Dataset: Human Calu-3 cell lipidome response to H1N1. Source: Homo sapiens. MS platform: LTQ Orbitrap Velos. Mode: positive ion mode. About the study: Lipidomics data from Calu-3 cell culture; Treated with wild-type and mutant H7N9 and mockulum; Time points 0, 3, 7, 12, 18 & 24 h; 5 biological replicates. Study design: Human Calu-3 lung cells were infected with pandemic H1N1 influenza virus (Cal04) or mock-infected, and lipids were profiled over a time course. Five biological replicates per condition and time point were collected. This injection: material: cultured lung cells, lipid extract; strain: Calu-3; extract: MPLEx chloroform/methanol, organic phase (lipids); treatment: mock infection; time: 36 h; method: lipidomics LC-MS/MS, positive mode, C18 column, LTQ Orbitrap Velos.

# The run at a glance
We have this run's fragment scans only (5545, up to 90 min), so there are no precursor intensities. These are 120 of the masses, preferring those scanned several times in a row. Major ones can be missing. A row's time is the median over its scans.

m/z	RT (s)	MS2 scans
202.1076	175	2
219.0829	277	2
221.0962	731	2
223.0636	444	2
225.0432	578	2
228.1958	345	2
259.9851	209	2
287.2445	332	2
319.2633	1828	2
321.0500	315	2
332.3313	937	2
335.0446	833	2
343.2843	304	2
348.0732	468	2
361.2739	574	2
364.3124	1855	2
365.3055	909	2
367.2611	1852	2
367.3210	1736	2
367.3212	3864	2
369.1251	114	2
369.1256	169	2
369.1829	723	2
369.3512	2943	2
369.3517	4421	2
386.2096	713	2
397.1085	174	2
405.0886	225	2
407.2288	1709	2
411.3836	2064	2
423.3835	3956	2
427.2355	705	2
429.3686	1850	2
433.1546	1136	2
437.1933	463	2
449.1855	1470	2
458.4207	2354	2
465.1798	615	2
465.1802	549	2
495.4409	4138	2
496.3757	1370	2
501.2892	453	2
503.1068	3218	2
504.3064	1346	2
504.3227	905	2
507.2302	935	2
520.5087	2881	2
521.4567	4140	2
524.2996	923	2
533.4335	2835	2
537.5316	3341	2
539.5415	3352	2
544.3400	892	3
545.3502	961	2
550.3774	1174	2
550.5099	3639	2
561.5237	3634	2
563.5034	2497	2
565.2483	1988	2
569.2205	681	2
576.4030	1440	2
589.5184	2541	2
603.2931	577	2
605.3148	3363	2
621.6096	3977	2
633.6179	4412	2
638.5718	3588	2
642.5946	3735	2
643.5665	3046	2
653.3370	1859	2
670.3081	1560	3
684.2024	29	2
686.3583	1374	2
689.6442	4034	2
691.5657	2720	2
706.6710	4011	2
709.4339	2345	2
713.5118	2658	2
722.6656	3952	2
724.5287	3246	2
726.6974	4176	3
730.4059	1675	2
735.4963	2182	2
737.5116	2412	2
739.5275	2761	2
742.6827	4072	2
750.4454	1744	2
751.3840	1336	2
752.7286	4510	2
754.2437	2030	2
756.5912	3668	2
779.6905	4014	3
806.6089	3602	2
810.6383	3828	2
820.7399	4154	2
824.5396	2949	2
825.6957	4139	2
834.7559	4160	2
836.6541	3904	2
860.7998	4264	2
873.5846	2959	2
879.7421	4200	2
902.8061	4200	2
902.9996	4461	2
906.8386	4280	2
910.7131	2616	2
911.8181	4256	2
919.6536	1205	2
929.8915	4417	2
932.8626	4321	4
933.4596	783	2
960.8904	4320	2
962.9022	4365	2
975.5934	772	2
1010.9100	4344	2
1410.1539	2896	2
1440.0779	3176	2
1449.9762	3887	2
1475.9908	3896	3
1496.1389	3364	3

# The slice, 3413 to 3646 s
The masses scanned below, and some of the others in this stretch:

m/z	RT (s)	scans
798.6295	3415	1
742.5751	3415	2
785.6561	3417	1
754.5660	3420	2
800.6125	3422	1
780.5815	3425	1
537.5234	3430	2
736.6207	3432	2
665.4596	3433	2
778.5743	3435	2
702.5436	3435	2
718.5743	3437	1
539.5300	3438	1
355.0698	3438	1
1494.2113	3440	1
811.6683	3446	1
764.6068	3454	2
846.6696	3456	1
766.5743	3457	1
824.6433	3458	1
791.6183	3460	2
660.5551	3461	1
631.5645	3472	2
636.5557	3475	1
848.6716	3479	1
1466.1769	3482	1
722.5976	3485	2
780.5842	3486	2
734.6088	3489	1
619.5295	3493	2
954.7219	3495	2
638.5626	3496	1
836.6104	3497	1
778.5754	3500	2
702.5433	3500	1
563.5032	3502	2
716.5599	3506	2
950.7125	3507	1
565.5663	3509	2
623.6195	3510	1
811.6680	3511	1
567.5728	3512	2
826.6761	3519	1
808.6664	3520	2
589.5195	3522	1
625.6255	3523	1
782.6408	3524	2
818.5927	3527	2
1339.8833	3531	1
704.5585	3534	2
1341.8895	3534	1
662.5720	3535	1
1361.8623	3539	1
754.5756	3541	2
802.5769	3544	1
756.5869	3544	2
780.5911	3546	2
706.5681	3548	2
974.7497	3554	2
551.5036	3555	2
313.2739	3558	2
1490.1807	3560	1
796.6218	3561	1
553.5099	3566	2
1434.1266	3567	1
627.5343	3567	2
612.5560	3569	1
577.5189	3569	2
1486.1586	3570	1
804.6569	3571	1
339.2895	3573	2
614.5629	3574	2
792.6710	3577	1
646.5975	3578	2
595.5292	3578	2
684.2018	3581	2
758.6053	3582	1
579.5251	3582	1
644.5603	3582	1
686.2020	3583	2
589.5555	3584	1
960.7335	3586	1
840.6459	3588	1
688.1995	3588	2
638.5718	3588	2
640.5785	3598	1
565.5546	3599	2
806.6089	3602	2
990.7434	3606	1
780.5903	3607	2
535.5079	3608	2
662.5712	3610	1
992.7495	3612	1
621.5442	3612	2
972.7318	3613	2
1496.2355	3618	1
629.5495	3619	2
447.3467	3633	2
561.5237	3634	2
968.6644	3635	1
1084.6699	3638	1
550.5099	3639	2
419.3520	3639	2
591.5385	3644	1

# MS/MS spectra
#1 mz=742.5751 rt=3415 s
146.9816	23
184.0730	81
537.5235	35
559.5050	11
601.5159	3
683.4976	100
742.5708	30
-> Tentative composition C40H82NNaO7P+. Class: Glycerophospholipids.
Annotated peaks: 146.9816 C2H5NaO4P+; 537.5235 C35H69O3+; 559.5050 C35H68NaO3+ (loss of C5H14NO4P); 683.4976 C37H73NaO7P+ (loss of C3H9N); 742.5708 C40H82NNaO7P+ (precursor)

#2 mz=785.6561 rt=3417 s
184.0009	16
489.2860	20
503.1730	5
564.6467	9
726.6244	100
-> Tentative composition C45H90N2O6P+. A better scan would help confirm this.

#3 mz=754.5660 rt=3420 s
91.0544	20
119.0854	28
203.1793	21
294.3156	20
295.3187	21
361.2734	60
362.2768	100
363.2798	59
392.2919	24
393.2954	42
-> Small ions: 119.0854 C9H11+, 91.0544 C7H7+. No formula scored well. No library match.

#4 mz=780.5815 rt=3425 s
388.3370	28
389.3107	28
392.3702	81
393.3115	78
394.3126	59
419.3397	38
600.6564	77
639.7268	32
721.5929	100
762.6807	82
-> Tentative composition C45H81NO7P+. What was isolated is the M+2 isotope of that ion.

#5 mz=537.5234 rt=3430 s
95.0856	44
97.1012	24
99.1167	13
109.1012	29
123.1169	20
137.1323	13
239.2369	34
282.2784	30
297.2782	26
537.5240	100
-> Small ions: 137.1323 C10H17+, 123.1169 C9H15+, 109.1012 C8H13+, 99.1167 C7H15+, 97.1012 C7H13+, 95.0856 C7H11+. No formula scored well. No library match.

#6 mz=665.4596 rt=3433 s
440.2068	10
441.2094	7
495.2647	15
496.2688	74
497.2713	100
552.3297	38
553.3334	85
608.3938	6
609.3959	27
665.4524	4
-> Tentative composition C42H64O4P+. What was isolated is the M+2 isotope of that ion.

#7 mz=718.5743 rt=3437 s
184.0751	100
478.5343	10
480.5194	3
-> Likely the lipid PC O-32:1 (C40H80NO7P, [M+H]+).
Annotated peaks: 184.0751 C12H10NO+; 478.5343 C33H68N+

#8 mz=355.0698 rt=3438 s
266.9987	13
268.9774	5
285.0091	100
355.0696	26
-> Likely siloxane background ion.

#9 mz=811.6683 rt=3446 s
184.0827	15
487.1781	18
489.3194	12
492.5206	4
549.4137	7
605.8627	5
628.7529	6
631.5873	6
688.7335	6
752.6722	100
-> Tentative composition C47H92N2O6P+. A better scan would help confirm this.

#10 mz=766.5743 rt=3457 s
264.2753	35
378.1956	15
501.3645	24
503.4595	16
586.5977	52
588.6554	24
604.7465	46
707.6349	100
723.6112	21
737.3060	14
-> Tentative composition C44H81NO7P+.

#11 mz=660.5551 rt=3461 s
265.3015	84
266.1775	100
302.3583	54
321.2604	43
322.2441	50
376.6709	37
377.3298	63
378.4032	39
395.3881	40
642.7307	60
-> Composition C41H74NO5+; not identified further. A better scan would help confirm this.

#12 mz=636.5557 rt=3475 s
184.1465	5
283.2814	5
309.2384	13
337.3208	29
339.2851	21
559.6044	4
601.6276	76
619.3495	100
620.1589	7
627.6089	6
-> Tentative composition C39H74NO5+. Much of the strong signal is not assigned to this ion.

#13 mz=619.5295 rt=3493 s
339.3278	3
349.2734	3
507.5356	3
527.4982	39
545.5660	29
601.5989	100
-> Composition C39H71O5+; not identified further. A better scan would help confirm this. Much of the strong signal is not assigned to this ion.

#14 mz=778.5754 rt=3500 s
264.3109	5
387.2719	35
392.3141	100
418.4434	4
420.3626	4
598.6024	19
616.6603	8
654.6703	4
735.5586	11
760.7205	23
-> Composition C45H81NO7P+; not identified further. A better scan would help confirm this.

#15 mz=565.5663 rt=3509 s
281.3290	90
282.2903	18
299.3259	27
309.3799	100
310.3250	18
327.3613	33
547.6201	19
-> Composition C36H73N2O2+; not identified further. A better scan would help confirm this. Much of the strong signal is not assigned to this ion.

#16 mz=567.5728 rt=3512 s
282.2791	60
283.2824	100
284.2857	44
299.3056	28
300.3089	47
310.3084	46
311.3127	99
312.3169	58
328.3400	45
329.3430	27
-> Composition C36H73N2O2+; not identified further. What was isolated is the M+2 isotope of that ion.

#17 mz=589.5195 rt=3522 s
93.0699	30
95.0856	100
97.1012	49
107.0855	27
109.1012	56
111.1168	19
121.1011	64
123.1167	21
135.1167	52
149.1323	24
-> Composition C38H69O4+; not identified further. Class: Glycerolipids.
Annotated peaks: 93.0699 C7H9+; 95.0856 C7H11+; 97.1012 C7H13+; 107.0855 C8H11+; 109.1012 C8H13+; 111.1168 C8H15+; 121.1011 C9H13+; 123.1167 C9H15+; 135.1167 C10H15+; 149.1323 C11H17+

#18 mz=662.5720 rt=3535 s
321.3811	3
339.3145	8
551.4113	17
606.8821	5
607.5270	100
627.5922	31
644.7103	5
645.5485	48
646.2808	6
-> Tentative composition C41H76NO5+.
Annotated peaks: 607.5270 C38H71O5+ (loss of C3H5N)

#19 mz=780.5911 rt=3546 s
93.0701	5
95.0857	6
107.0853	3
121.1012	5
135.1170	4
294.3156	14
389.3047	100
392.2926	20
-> Composition C45H83NO7P+; not identified further.
Annotated peaks: 93.0701 C7H9+; 95.0857 C7H11+; 121.1012 C9H13+; 294.3156 C20H40N+; 389.3047 C25H41O3+; 392.2926 C20H43NO4P+

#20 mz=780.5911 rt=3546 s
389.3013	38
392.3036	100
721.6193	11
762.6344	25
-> Composition C45H83NO7P+; not identified further.

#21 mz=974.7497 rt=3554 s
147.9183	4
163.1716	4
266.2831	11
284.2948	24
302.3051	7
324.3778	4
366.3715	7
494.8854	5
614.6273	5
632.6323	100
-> Likely formula C54H103NO13 ([M+H]+, ion C54H104NO13+). Class: Sphingolipids.
Annotated peaks: 284.2948 C18H38NO+; 302.3051 C18H40NO2+; 366.3715 C24H48NO+; 632.6323 C42H82NO2+

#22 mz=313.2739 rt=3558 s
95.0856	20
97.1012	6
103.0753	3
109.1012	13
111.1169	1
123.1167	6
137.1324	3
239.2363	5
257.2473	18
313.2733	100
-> Composition C19H37O3+; not identified further.
Annotated peaks: 95.0856 C7H11+; 97.1012 C7H13+; 103.0753 C5H11O2+; 109.1012 C8H13+; 111.1169 C8H15+; 123.1167 C9H15+ (loss of C10H22O3); 137.1324 C10H17+ (loss of C9H20O3); 239.2363 C16H31O+ (loss of C3H6O2); 257.2473 C16H33O2+ (loss of C3H4O); 313.2733 C19H37O3+ (precursor)

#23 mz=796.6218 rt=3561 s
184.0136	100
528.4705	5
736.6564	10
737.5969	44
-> Tentatively the lipid PC O-36:1 (C44H88NO7P, [M+Na]+). Another ion of the same compound would help confirm this.
Annotated peaks: 184.0136 C5H8NNaO3P+

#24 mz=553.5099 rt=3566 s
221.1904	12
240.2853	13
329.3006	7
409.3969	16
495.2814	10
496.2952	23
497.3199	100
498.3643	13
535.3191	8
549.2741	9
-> Tentative composition C35H67O4+. What was isolated is the M+2 isotope of that ion.

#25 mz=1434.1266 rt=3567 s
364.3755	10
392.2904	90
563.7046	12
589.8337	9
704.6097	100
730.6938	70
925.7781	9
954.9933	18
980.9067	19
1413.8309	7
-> Tentative composition C78H160N2NaO14P2+. Another ion of the same compound would help confirm this. Much of the strong signal is not assigned to this ion.

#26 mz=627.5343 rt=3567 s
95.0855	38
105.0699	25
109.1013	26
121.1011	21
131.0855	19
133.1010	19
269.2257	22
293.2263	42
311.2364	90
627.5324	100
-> Composition C41H71O4+; not identified further. Class: Glycerolipids.
Annotated peaks: 95.0855 C7H11+; 105.0699 C8H9+; 109.1013 C8H13+; 121.1011 C9H13+; 131.0855 C10H11+; 133.1010 C10H13+; 269.2257 C20H29+; 293.2263 C22H29+; 311.2364 C22H31O+; 627.5324 C41H71O4+ (precursor)

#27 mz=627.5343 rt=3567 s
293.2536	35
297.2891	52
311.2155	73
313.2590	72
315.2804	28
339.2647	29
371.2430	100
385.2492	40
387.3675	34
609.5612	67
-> Composition C41H71O4+; not identified further. A better scan would help confirm this.

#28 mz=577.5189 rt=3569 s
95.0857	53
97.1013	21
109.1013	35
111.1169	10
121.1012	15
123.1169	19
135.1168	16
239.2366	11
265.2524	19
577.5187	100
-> Composition C37H69O4+; not identified further. Class: Glycerolipids.
Annotated peaks: 95.0857 C7H11+; 97.1013 C7H13+; 109.1013 C8H13+; 111.1169 C8H15+; 121.1012 C9H13+; 123.1169 C9H15+; 135.1168 C10H15+; 239.2366 C16H31O+; 265.2524 C18H33O+; 577.5187 C37H69O4+ (precursor)

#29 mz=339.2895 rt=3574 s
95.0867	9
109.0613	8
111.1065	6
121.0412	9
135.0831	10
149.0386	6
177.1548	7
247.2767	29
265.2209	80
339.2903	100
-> Composition C21H39O3+; not identified further. A better scan would help confirm this. Much of the strong signal is not assigned to this ion.

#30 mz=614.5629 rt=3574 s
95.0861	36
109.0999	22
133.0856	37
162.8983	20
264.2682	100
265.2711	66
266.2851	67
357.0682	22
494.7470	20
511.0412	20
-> Tentative composition C37H74NO5+. What was isolated is the M+2 isotope of that ion.

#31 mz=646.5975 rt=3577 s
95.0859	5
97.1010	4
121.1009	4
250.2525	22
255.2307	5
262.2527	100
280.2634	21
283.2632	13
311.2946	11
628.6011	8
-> Ranked ion formulas (unconfirmed): C38H80NO6+, score 0.71. The first would be C38H76O6 as [M+NH4]+. Assuming C38H80NO6+: fragment formulas: 311.2946 C20H39O2+, 283.2632 C18H35O2+, 280.2634 C18H34NO+, 262.2527 C18H32N+, 250.2525 C17H32N+, 121.1009 C9H13+, 97.1010 C7H13+, 95.0859 C7H11+. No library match.

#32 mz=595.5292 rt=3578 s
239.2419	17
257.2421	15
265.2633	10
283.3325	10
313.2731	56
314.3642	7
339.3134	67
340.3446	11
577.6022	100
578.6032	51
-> Tentative composition C37H71O5+. Much of the strong signal is not assigned to this ion.

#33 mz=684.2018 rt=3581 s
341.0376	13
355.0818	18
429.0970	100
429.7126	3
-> Likely siloxane background ion. A better scan would help confirm this.

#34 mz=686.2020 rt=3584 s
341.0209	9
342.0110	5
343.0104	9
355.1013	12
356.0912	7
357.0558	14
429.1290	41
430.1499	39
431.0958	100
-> Likely siloxane background ion. A better scan would help confirm this.

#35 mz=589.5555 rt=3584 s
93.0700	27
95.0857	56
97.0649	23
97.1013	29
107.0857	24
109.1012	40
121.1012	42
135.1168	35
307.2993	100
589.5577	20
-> Composition C39H73O3+; not identified further.
Annotated peaks: 93.0700 C7H9+; 95.0857 C7H11+; 97.0649 C6H9O+; 97.1013 C7H13+; 107.0857 C8H11+; 109.1012 C8H13+; 121.1012 C9H13+; 135.1168 C10H15+; 307.2993 C21H39O+; 589.5577 C39H73O3+ (precursor)

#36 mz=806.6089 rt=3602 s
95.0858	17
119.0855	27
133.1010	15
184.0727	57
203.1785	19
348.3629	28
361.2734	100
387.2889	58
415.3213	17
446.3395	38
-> Composition C47H85NO7P+; not identified further.
Annotated peaks: 95.0858 C7H11+; 119.0855 C9H11+; 133.1010 C10H13+; 184.0727 C5H15NO4P+; 203.1785 C15H23+; 348.3629 C24H46N+; 361.2734 C23H37O3+; 387.2889 C25H39O3+; 415.3213 C27H43O3+; 446.3395 C24H49NO4P+

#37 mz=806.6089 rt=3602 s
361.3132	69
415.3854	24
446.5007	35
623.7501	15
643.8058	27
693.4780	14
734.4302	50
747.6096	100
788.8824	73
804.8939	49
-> Composition C47H85NO7P+; not identified further. A better scan would help confirm this.

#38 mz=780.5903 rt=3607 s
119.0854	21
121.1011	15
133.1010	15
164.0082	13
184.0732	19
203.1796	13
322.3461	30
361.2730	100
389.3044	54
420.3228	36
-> Composition C45H83NO7P+; not identified further.
Annotated peaks: 119.0854 C9H11+; 121.1011 C9H13+; 133.1010 C10H13+; 184.0732 C5H15NO4P+; 203.1796 C15H23+; 322.3461 C22H44N+; 361.2730 C23H37O3+; 389.3044 C25H41O3+; 420.3228 C22H47NO4P+

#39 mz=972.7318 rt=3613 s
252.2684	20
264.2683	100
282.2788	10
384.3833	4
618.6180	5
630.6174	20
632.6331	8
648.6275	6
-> Likely formula C54H101NO13 ([M+H]+, ion C54H102NO13+).
Annotated peaks: 252.2684 C17H34N+; 264.2683 C18H34N+; 282.2788 C18H36NO+; 384.3833 C24H50NO2+; 618.6180 C41H80NO2+; 630.6174 C42H80NO2+; 632.6331 C42H82NO2+; 648.6275 C42H82NO3+

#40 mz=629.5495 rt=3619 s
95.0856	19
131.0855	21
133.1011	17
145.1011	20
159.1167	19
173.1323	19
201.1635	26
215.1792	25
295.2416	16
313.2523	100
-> Composition C41H73O4+; not identified further. Class: Glycerolipids.
Annotated peaks: 95.0856 C7H11+; 131.0855 C10H11+; 133.1011 C10H13+; 145.1011 C11H13+; 159.1167 C12H15+; 173.1323 C13H17+; 201.1635 C15H21+; 215.1792 C16H23+; 295.2416 C22H31+; 313.2523 C22H33O+

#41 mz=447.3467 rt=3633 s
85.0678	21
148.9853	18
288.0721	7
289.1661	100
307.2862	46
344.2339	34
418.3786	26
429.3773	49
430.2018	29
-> Tentative composition C28H47O4+.

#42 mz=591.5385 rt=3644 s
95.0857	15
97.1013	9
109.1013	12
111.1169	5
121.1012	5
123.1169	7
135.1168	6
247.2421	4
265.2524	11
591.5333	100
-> Likely formula C38H72O5 ([M+H-H2O]+, ion C38H71O4+). Class: Glycerolipids.
Annotated peaks: 95.0857 C7H11+; 97.1013 C7H13+; 109.1013 C8H13+; 111.1169 C8H15+; 121.1012 C9H13+; 123.1169 C9H15+; 135.1168 C10H15+; 247.2421 C18H31+; 265.2524 C18H33O+; 591.5333 C38H71O4+ (precursor)

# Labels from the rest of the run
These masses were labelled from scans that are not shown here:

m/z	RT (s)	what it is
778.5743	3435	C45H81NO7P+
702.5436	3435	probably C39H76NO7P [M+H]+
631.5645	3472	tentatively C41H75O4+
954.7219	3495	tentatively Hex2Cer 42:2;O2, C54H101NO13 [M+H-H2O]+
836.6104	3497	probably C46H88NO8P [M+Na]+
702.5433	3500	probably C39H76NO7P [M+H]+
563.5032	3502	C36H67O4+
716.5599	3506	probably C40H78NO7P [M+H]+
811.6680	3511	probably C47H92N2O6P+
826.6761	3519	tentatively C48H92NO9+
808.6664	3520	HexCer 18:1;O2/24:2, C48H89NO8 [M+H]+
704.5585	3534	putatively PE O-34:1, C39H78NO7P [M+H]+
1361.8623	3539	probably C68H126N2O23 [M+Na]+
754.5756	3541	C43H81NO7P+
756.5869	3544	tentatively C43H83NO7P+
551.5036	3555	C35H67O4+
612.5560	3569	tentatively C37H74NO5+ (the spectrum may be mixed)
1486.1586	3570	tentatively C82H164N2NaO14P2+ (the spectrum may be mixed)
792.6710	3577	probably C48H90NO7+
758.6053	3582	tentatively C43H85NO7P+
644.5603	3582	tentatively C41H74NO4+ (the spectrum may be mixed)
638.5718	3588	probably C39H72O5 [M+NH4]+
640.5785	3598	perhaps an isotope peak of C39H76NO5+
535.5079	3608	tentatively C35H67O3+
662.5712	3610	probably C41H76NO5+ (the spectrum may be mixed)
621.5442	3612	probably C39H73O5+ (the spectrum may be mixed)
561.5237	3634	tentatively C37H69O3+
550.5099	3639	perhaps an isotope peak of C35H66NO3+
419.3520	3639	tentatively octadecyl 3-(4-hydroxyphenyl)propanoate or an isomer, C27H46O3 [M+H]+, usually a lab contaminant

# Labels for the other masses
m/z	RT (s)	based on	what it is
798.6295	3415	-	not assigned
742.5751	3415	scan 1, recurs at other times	tentatively C40H82NNaO7P+ (perhaps background, or a peak's tail)
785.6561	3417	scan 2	tentatively C45H90N2O6P+
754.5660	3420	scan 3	not assigned
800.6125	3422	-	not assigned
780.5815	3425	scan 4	perhaps an isotope peak of C45H81NO7P+
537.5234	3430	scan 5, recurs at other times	not assigned (perhaps background, or a peak's tail)
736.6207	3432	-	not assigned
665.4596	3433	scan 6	perhaps an isotope peak of C42H64O4P+
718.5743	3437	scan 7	likely PC O-32:1, C40H80NO7P [M+H]+
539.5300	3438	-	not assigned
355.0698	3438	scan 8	probably a siloxane background ion
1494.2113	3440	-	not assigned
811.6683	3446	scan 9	tentatively C47H92N2O6P+
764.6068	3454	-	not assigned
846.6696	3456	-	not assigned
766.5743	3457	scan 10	tentatively C44H81NO7P+
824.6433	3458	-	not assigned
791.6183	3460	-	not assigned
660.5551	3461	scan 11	probably C41H74NO5+
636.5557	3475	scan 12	tentatively C39H74NO5+ (the spectrum may be mixed)
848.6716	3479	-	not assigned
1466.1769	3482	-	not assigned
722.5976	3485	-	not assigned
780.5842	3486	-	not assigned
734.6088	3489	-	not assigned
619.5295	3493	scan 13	probably C39H71O5+ (the spectrum may be mixed)
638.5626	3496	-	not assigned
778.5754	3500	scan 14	probably C45H81NO7P+
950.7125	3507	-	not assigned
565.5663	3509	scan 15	probably C36H73N2O2+ (the spectrum may be mixed)
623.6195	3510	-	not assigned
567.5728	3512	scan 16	perhaps an isotope peak of C36H73N2O2+
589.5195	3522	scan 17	C38H69O4+
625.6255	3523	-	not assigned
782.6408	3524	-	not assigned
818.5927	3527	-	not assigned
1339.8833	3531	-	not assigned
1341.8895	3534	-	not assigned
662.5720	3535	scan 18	tentatively C41H76NO5+
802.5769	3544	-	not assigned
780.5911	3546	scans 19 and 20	C45H83NO7P+
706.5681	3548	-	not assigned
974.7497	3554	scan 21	probably C54H103NO13 [M+H]+
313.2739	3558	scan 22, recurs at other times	C19H37O3+ (perhaps background, or a peak's tail)
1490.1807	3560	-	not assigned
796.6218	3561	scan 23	tentatively PC O-36:1, C44H88NO7P [M+Na]+
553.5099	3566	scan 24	perhaps an isotope peak of C35H67O4+
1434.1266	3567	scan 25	tentatively C78H160N2NaO14P2+ (the spectrum may be mixed)
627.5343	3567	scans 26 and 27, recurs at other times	C41H71O4+ (perhaps background, or a peak's tail)
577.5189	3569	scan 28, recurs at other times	C37H69O4+ (perhaps background, or a peak's tail)
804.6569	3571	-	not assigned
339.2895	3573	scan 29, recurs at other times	probably C21H39O3+ (the spectrum may be mixed) (perhaps background, or a peak's tail)
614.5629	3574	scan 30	perhaps an isotope peak of C37H74NO5+
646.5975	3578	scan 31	not assigned
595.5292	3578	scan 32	tentatively C37H71O5+ (the spectrum may be mixed)
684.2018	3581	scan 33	probably a siloxane background ion
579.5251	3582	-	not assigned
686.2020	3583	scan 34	probably a siloxane background ion
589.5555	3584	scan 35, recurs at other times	C39H73O3+ (perhaps background, or a peak's tail)
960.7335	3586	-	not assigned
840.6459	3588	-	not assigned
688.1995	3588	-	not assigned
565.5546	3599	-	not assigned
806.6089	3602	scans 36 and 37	C47H85NO7P+
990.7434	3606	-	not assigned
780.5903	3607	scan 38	C45H83NO7P+
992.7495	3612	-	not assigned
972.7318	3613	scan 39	probably C54H101NO13 [M+H]+
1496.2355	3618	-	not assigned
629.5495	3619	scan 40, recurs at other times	C41H73O4+ (perhaps background, or a peak's tail)
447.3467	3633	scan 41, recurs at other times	tentatively C28H47O4+ (perhaps background, or a peak's tail)
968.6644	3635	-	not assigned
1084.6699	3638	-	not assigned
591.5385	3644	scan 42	probably C38H72O5 [M+H-H2O]+